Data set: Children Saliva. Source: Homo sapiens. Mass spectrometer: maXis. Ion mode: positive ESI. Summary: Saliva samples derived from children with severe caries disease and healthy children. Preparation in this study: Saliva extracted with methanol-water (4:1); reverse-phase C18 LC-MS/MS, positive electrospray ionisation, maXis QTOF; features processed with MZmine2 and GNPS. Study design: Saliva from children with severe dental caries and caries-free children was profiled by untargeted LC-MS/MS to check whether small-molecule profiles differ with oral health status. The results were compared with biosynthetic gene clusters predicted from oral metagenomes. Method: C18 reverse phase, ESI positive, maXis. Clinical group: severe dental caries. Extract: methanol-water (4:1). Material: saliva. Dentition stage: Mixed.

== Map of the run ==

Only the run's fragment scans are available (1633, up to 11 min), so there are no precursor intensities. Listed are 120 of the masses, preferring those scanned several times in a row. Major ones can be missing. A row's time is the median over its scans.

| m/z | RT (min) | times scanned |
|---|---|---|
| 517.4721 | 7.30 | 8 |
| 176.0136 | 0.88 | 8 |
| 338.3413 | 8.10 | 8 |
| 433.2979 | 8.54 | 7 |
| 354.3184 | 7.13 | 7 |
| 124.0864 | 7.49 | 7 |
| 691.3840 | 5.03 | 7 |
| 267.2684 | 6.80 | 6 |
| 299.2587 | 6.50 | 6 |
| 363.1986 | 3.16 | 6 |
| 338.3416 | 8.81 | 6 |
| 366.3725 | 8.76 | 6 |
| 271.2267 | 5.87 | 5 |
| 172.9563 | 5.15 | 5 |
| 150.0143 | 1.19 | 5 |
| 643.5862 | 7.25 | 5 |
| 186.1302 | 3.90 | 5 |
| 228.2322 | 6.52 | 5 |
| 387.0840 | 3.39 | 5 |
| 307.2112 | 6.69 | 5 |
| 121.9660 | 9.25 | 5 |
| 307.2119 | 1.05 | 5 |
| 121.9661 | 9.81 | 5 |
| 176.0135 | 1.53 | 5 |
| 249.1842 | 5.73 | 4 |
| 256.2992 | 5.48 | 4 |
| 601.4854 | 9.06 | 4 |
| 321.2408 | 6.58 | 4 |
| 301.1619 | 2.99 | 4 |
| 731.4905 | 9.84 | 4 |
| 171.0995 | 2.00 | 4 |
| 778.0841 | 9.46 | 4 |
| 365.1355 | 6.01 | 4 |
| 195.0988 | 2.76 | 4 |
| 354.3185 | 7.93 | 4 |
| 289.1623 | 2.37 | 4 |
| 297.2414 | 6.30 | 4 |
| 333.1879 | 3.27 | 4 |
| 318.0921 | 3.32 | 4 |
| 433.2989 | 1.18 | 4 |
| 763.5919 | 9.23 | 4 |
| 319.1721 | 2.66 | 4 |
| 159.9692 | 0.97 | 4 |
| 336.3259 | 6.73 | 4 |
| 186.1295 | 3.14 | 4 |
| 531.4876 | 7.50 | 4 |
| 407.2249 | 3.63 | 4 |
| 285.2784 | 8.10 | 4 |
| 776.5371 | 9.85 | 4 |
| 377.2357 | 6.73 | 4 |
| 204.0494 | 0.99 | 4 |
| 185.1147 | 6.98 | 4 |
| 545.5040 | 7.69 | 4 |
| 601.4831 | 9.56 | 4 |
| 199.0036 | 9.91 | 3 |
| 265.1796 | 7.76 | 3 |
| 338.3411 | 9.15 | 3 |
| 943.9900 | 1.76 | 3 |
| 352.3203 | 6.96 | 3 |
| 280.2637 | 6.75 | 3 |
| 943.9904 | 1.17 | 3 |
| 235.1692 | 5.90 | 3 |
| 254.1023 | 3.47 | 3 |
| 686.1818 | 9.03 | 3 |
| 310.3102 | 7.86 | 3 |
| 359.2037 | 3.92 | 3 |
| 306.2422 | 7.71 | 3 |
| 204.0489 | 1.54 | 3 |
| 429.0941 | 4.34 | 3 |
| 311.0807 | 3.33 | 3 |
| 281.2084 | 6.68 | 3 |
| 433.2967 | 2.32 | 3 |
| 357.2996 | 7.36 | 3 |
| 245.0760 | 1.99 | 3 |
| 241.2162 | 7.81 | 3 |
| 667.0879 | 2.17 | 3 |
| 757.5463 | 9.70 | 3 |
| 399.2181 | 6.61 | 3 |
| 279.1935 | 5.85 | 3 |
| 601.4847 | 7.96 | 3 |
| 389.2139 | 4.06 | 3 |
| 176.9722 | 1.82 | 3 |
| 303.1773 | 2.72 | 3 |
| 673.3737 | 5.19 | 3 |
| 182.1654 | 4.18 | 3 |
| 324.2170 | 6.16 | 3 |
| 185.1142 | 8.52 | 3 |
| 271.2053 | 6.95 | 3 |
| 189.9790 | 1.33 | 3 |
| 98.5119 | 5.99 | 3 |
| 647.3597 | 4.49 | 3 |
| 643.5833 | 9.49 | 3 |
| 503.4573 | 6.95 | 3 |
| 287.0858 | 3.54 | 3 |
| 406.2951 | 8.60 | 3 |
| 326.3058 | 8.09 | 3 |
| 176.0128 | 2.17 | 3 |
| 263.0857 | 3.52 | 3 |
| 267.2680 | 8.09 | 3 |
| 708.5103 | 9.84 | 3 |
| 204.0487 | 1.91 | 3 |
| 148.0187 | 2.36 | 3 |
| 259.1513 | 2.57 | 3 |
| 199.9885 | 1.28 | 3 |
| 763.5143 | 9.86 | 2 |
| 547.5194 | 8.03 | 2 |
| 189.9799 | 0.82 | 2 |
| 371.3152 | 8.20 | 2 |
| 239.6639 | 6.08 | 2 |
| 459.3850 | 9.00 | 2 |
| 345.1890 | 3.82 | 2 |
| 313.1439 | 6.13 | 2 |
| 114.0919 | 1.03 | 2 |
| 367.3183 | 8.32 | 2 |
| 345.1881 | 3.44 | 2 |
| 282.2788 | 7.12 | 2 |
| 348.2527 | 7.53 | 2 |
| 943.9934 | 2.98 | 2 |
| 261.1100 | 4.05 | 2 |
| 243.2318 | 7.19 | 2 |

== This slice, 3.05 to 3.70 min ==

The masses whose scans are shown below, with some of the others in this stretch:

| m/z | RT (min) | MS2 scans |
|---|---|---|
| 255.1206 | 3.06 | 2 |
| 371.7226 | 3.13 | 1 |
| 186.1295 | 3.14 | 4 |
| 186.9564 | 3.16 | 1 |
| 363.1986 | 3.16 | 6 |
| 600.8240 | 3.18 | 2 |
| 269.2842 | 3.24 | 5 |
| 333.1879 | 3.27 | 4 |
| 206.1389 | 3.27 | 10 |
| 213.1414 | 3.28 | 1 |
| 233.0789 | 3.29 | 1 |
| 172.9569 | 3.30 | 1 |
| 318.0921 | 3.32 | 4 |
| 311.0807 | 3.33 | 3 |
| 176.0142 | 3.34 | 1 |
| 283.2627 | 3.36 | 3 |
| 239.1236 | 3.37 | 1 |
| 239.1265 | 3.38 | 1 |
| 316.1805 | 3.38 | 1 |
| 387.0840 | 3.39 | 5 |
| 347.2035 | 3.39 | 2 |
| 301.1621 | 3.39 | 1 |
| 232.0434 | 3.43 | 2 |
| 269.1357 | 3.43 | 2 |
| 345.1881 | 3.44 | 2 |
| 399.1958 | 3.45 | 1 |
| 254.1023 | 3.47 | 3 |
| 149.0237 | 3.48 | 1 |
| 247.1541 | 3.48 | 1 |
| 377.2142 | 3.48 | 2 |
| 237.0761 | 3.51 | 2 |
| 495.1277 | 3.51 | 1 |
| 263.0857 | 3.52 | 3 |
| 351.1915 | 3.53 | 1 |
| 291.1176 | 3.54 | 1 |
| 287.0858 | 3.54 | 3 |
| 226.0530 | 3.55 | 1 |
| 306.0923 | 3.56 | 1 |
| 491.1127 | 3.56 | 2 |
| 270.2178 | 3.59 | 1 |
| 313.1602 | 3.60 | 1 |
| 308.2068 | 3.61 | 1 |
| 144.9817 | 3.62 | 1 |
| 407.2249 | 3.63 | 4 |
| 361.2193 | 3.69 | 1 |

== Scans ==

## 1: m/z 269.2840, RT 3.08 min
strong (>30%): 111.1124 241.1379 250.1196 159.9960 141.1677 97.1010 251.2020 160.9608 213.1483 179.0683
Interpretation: Low-mass fragments fit 97.1010 C7H13+.

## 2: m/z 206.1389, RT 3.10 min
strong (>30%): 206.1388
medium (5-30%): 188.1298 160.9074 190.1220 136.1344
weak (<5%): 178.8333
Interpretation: The ion is C9H20NO4+. A better scan would help confirm this.

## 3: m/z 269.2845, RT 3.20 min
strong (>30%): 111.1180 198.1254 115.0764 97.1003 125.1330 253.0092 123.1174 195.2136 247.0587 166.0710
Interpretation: Low-mass fragments fit 125.1330 C9H17+, 97.1003 C7H13+.

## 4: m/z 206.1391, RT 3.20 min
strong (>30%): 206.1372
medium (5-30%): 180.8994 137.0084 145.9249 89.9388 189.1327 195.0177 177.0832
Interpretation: The ion is C9H20NO4+. A better scan would help confirm this.

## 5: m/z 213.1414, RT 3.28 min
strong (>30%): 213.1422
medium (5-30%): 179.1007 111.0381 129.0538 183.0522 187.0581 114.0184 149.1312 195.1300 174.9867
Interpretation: Neutral losses: H2O to 195.1300.

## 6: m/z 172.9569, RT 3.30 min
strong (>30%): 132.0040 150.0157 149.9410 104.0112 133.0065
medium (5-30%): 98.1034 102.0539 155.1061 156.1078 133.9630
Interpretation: Reads as inorganic or metal-containing ion. A better scan would help confirm this.

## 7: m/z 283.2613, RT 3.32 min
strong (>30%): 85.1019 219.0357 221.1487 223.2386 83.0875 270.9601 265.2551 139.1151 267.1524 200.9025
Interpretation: Neutral losses: C2H4O2 to 223.2386.

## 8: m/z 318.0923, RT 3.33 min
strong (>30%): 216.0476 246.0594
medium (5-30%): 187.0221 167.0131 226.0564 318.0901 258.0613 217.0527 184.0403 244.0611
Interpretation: Best ion formula, uncertain: C10H11F3N7O2+.
Chance of each structure for C10H10F3N7O2 [M+H]+:
- NC(=O)NC(=O)CCNc1ccc2nnc(C(F)(F)F)n2n1 20%
- none of these 80%
Peaks:
- 184.0403 C6H5FN4O2+•
- 187.0221 C6H2F3N4+
- 216.0476 C7H5F3N5+
- 246.0594 C8H7F3N5O+ loss of C2H4N2O
- 258.0613 C9H7F3N5O+ loss of CH4N2O
- 318.0901 C10H11F3N7O2+ precursor

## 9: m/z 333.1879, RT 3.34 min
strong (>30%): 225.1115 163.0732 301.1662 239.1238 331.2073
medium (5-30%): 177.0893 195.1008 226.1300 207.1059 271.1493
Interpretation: Likely formula C12H24N6O5 ([M+H]+, ion C12H25N6O5+).
Chance of each structure for C12H24N6O5 [M+H]+:
- COCN(COC)c1nc(NCO)nc(N(COC)COC)n1 28%
- COCNc1nc(N(CO)COC)nc(N(COC)COC)n1 24%
- COCN(C)c1nc(N(CO)COC)nc(N(CO)COC)n1 10%
- none of these 38%
Peaks:
- 163.0732 C6H7N6+
- 225.1115 C10H15N3O3+•
- 226.1300 C9H16N5O2+
- 239.1238 C9H15N6O2+
- 271.1493 C10H19N6O3+ loss of C2H6O2

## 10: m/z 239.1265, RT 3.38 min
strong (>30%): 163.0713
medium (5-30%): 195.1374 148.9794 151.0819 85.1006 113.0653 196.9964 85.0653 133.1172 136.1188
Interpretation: Best ion formula, uncertain: C11H20NaO4+. A better scan would help confirm this. Much of the strong signal is not assigned to this ion.

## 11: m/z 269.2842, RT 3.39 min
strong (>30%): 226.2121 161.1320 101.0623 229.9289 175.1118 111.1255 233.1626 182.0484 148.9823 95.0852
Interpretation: Best ion formula, uncertain: C18H37O+. A better scan would help confirm this. Much of the strong signal is not assigned to this ion.

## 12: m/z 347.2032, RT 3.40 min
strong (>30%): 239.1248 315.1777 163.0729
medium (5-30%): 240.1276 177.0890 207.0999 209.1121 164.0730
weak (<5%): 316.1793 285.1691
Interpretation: Tentatively COCNc1nc(N(COC)COC)nc(N(COC)COC)n1 (C13H26N6O5, [M+H]+).
Chance of each structure for C13H26N6O5 [M+H]+:
- COCNc1nc(N(COC)COC)nc(N(COC)COC)n1 67%
- none of these 33%
Peaks:
- 163.0729 C6H7N6+
- 177.0890 C7H9N6+
- 209.1121 C7H17N2O5+
- 239.1248 C11H17N3O3+•
- 315.1777 C12H23N6O4+ loss of CH4O

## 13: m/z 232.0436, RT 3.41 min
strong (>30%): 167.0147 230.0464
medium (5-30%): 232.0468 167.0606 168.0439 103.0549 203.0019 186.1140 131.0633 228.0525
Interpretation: The ion is C9H11FNO3S+. A better scan would help confirm this. Much of the strong signal is not assigned to this ion.

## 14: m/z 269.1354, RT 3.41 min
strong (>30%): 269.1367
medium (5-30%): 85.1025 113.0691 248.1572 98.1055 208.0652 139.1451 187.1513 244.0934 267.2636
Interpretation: Best ion formula, uncertain: C10H17N6O3+. May be an in-source fragment.

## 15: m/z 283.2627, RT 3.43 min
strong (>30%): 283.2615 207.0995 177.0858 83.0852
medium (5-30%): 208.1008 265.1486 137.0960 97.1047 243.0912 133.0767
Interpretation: Best ion formula, uncertain: C18H35O2+. A better scan would help confirm this. Much of the strong signal is not assigned to this ion.

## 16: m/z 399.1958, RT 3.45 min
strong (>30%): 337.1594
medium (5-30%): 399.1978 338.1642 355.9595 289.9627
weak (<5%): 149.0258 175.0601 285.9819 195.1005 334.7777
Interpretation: Likely COCN(CO)c1nc(N(COC)COC)nc(N(COC)COC)n1 (C14H28N6O6, [M+Na]+). This ion alone may not settle the call.

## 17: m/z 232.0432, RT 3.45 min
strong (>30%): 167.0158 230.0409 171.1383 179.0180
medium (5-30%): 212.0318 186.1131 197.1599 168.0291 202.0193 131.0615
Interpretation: Best ion formula, uncertain: C9H11FNO3S+. A better scan would help confirm this. Much of the strong signal is not assigned to this ion.

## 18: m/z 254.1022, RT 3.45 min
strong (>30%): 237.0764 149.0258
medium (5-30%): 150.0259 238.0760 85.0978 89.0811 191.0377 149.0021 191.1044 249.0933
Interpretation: Best ion formula, uncertain: C12H16NO5+. A better scan would help confirm this.
Peaks:
- 237.0764 C12H13O5+ loss of NH3

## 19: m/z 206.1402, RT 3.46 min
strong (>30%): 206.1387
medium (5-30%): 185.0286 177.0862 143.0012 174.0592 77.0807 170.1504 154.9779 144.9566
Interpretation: The ion is C9H20NO4+. A better scan would help confirm this.

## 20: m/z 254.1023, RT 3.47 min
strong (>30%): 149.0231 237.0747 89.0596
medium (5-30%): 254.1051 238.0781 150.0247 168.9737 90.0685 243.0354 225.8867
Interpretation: Best ion formula, uncertain: C12H16NO5+. A better scan would help confirm this.
Peaks:
- 89.0596 C4H9O2+
- 149.0231 C8H5O3+
- 237.0747 C12H13O5+ loss of NH3
- 254.1051 C12H16NO5+ precursor

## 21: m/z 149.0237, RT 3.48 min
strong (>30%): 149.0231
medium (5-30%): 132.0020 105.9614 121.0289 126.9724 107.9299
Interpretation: Best ion formula, uncertain: C8H5O3+.

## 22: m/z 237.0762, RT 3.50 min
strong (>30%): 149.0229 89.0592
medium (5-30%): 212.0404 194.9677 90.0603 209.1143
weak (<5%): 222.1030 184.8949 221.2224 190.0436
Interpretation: Likely formula C12H12O5 ([M+H]+, ion C12H13O5+). A better scan would help confirm this.
Peaks:
- 89.0592 C4H9O2+
- 149.0229 C8H5O3+ loss of C4H8O2

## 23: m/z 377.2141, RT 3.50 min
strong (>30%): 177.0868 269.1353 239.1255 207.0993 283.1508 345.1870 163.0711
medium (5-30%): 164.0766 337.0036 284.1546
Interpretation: Elutes with scan 16, and the two masses fit one molecule, C14H28N6O6, as [M+Na]+ there and [M+H]+ here. Likely COCN(CO)c1nc(N(COC)COC)nc(N(COC)COC)n1 (C14H28N6O6, [M+H]+).
Chance of each structure for C14H28N6O6 [M+H]+:
- COCN(CO)c1nc(N(COC)COC)nc(N(COC)COC)n1 90%
- none of these 10%
Peaks:
- 163.0711 C5H11N2O4+
- 177.0868 C6H13N2O4+
- 207.0993 C8H11N6O+
- 239.1255 C11H17N3O3+•
- 269.1353 C12H19N3O4+•
- 283.1508 C11H19N6O3+
- 345.1870 C13H25N6O5+ loss of CH4O

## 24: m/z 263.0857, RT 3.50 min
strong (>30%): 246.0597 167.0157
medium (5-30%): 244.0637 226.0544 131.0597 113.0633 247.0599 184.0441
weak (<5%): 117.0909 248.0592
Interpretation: Likely 4-(2-acetamidoethyl)benzenesulfonyl fluoride, CC(=O)NCCc1ccc(S(=O)(=O)F)cc1 (C10H12FNO3S, [M+NH4]+).
Chance of each structure for C10H12FNO3S [M+NH4]+:
- 4-(2-acetamidoethyl)benzenesulfonyl fluoride, CC(=O)NCCc1ccc(S(=O)(=O)F)cc1 73%
- none of these 27%
Peaks:
- 117.0909 C6H13O2+
- 131.0597 C8H7N2+
- 167.0157 C8H7O2S+
- 184.0441 C5H11FNO3S+ loss of C5H5N
- 246.0597 C10H13FNO3S+ loss of NH3

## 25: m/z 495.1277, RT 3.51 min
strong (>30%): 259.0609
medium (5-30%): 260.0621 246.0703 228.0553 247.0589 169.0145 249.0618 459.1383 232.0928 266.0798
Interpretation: Comes out with scan 22, and together they fit one molecule, C12H12O5, as [M+H]+ there and [2M+Na]+ here. The ion is then C24H24NaO10+.
Peaks:
- 249.0618 C9H13O8+
- 259.0609 C14H11O5+

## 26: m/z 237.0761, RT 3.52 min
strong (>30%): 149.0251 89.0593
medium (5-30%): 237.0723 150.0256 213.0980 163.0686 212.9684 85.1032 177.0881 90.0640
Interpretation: The ion is C12H13O5+. A better scan would help confirm this. Much of the strong signal is not assigned to this ion.

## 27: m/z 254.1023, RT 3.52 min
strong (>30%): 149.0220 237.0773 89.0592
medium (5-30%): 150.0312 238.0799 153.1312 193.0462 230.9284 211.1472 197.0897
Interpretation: Appears at about the same time as scan 22, and together they fit one molecule, C12H12O5, as [M+H]+ there and [M+NH4]+ here. The ion is then C12H16NO5+.

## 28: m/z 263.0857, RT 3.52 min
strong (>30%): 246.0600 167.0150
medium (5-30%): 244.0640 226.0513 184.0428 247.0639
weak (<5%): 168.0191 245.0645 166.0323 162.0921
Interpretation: Likely 4-(2-acetamidoethyl)benzenesulfonyl fluoride, CC(=O)NCCc1ccc(S(=O)(=O)F)cc1 (C10H12FNO3S, [M+NH4]+).
Chance of each structure for C10H12FNO3S [M+NH4]+:
- 4-(2-acetamidoethyl)benzenesulfonyl fluoride, CC(=O)NCCc1ccc(S(=O)(=O)F)cc1 74%
- none of these 26%
Peaks:
- 167.0150 C8H7O2S+
- 246.0600 C10H13FNO3S+ loss of NH3

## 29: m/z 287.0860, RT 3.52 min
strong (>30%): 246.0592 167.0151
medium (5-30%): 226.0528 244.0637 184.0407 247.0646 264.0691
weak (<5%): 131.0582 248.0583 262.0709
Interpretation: Best ion formula, uncertain: C12H16FN2O3S+. This ion alone may not settle the call.
Peaks:
- 167.0151 C8H7O2S+
- 184.0407 C8H7FNO3+
- 226.0528 C10H12NO3S+ loss of C2H4FN
- 246.0592 C10H13FNO3S+ loss of C2H3N

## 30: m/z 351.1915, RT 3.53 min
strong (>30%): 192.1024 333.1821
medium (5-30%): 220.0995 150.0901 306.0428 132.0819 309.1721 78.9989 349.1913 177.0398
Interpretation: Likely formula C18H26N2O5 ([M+H]+, ion C18H27N2O5+).

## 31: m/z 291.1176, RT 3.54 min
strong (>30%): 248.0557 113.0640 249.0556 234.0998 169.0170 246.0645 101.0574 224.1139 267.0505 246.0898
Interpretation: No annotation.

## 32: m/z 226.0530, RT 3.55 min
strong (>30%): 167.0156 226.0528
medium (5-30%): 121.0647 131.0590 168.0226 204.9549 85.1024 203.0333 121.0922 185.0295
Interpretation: Best ion formula, uncertain: C10H12NO3S+. A better scan would help confirm this.

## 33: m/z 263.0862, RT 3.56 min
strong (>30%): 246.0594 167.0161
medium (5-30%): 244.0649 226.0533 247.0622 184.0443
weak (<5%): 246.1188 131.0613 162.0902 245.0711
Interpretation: Likely 4-(2-acetamidoethyl)benzenesulfonyl fluoride, CC(=O)NCCc1ccc(S(=O)(=O)F)cc1 (C10H12FNO3S, [M+NH4]+). Class: Benzene and substituted derivatives.
Chance of each structure for C10H12FNO3S [M+NH4]+:
- 4-(2-acetamidoethyl)benzenesulfonyl fluoride, CC(=O)NCCc1ccc(S(=O)(=O)F)cc1 74%
- none of these 26%
Peaks:
- 184.0443 C5H11FNO3S+ loss of C5H5N
- 246.0594 C10H13FNO3S+ loss of NH3

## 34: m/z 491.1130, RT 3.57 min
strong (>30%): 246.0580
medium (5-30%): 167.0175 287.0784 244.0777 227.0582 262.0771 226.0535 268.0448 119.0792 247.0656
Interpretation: Appears at about the same time as scan 24, and the two masses fit one molecule, C10H12FNO3S, as [M+NH4]+ there and [2M+H]+ here. Tentatively 4-(2-acetamidoethyl)benzenesulfonyl fluoride, CC(=O)NCCc1ccc(S(=O)(=O)F)cc1 (C10H12FNO3S, [2M+H]+). This ion alone may not settle the call.
Peaks:
- 167.0175 C5H8FO3S+

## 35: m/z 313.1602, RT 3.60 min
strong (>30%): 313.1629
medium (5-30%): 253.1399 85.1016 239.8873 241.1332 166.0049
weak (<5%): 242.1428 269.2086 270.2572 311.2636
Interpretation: Neutral losses: C2H4O2 to 253.1399. Low-mass fragments fit 85.1016 C6H13+.

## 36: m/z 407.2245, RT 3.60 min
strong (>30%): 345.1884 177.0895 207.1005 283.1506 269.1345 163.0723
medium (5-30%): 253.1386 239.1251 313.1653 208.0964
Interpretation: Likely formula C15H30N6O7 ([M+H]+, ion C15H31N6O7+).
Chance of each structure for C15H30N6O7 [M+H]+:
- COCOCN(COC)c1nc(N(CO)COC)nc(N(COC)COC)n1 49%
- none of these 51%
Peaks:
- 177.0895 C9H11N3O+•
- 208.0964 C11H14NO3+
- 239.1251 C8H19N2O6+
- 253.1386 C9H21N2O6+
- 269.1345 C9H21N2O7+
- 283.1506 C10H23N2O7+
- 345.1884 C13H25N6O5+ loss of C2H6O2

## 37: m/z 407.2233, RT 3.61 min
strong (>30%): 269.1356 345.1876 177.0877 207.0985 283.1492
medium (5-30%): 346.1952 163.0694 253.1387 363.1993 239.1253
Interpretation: Best ion formula, uncertain: C15H31N6O7+.
Chance of each structure for C15H30N6O7 [M+H]+:
- COCOCN(COC)c1nc(N(CO)COC)nc(N(COC)COC)n1 26%
- none of these 74%
Peaks:
- 239.1253 C11H17N3O3+•
- 253.1387 C9H21N2O6+
- 269.1356 C9H21N2O7+
- 283.1492 C10H23N2O7+
- 345.1876 C13H25N6O5+ loss of C2H6O2
- 363.1993 C13H27N6O6+ loss of C2H4O

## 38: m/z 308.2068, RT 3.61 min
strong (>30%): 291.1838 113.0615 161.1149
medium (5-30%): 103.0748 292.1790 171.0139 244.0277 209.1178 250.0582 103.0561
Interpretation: Unassigned.

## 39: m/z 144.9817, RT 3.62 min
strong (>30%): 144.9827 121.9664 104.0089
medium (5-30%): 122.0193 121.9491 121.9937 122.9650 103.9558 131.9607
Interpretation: Likely iron adduct ion: FeC3H7NO2+.

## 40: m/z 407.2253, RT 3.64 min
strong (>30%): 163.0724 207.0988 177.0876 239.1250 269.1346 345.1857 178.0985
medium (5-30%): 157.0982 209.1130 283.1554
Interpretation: Likely formula C15H30N6O7 ([M+H]+, ion C15H31N6O7+). A better scan would help confirm this.
Chance of each structure for C15H30N6O7 [M+H]+:
- COCOCN(COC)c1nc(N(CO)COC)nc(N(COC)COC)n1 31%
- none of these 69%
Peaks:
- 157.0982 C7H13N2O2+
- 163.0724 C6H7N6+
- 239.1250 C8H19N2O6+
- 269.1346 C9H21N2O7+
- 345.1857 C13H25N6O5+ loss of C2H6O2

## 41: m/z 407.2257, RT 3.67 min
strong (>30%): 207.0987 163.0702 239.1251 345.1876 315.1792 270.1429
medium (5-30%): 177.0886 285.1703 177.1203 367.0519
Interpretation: Likely formula C15H30N6O7 ([M+H]+, ion C15H31N6O7+). A better scan would help confirm this.
Chance of each structure for C15H30N6O7 [M+H]+:
- COCOCN(COC)c1nc(N(CO)COC)nc(N(COC)COC)n1 31%
- none of these 69%
Peaks:
- 177.0886 C7H9N6+
- 239.1251 C8H19N2O6+
- 345.1876 C13H25N6O5+ loss of C2H6O2

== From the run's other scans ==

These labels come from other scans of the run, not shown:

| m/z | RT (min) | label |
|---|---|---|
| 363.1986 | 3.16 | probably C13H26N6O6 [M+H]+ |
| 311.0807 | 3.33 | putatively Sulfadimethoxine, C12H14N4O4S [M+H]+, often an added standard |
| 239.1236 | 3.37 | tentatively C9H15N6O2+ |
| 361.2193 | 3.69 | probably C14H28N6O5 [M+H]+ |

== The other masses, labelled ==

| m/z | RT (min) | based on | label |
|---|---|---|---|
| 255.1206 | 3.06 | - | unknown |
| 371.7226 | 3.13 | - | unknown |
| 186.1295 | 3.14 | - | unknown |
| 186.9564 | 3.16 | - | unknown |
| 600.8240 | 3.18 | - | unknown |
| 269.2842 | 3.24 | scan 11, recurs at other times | tentatively C18H37O+ (the spectrum may be mixed) (perhaps background, or a peak's tail) |
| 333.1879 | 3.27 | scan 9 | probably C12H24N6O5 [M+H]+ |
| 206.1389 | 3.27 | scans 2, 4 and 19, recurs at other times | probably C9H20NO4+ (perhaps background, or a peak's tail) |
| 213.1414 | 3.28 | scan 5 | unknown |
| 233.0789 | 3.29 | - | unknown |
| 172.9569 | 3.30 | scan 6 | probably an inorganic or metal-containing ion |
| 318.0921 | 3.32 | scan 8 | tentatively C10H11F3N7O2+ |
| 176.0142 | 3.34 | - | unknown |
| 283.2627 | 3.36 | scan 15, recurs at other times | tentatively C18H35O2+ (the spectrum may be mixed) (perhaps background, or a peak's tail) |
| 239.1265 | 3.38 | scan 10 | tentatively C11H20NaO4+ (the spectrum may be mixed) |
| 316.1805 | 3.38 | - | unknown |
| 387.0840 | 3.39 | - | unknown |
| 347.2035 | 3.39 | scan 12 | tentatively COCNc1nc(N(COC)COC)nc(N(COC)COC)n1, C13H26N6O5 [M+H]+, usually a lab contaminant |
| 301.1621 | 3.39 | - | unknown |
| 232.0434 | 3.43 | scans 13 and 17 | probably C9H11FNO3S+ (the spectrum may be mixed) |
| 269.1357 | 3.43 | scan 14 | tentatively C10H17N6O3+ |
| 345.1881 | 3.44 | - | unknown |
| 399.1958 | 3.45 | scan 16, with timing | probably [M+Na]+ of the molecule that gives 377.2142 (likely COCN(CO)c1nc(N(COC)COC)nc(N(COC)COC)n1), usually a lab contaminant |
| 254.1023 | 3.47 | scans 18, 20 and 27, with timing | probably [M+NH4]+ of the molecule that gives 237.0761 (C12H12O5) |
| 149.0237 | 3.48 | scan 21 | tentatively C8H5O3+ |
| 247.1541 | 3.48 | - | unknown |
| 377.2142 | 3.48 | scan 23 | likely COCN(CO)c1nc(N(COC)COC)nc(N(COC)COC)n1, C14H28N6O6 [M+H]+, usually a lab contaminant |
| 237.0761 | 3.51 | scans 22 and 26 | probably C12H12O5 [M+H]+ |
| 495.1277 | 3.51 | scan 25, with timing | probably [2M+Na]+ of the molecule that gives 237.0761 (C12H12O5) |
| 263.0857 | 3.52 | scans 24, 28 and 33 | likely 4-(2-acetamidoethyl)benzenesulfonyl fluoride, C10H12FNO3S [M+NH4]+ |
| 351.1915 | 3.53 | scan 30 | probably C18H26N2O5 [M+H]+ |
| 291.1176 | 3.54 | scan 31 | unknown |
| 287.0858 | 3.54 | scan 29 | tentatively C12H16FN2O3S+ |
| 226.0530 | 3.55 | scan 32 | tentatively C10H12NO3S+ |
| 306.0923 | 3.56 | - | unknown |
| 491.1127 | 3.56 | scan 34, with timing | probably [2M+H]+ of the molecule that gives 263.0857 (likely 4-(2-acetamidoethyl)benzenesulfonyl fluoride) |
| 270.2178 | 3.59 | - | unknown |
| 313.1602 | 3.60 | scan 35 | unknown |
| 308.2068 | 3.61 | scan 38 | unknown |
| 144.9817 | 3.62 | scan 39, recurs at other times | probably an iron adduct ion (perhaps background, or a peak's tail) |
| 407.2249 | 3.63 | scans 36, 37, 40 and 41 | probably C15H30N6O7 [M+H]+ |

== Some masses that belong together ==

- At 3.48 min, 2 masses probably come from one molecule, likely COCN(CO)c1nc(N(COC)COC)nc(N(COC)COC)n1 (C14H28N6O6), usually a lab contaminant: 377.2142 [M+H]+ and 399.1958 [M+Na]+.
- At 3.51 min, 3 masses probably come from one molecule, C12H12O5: 237.0761 [M+H]+, 254.1023 [M+NH4]+ and 495.1277 [2M+Na]+.
- At 3.52 min, 2 masses probably come from one molecule, likely 4-(2-acetamidoethyl)benzenesulfonyl fluoride (C10H12FNO3S): 263.0857 [M+NH4]+ and 491.1127 [2M+H]+.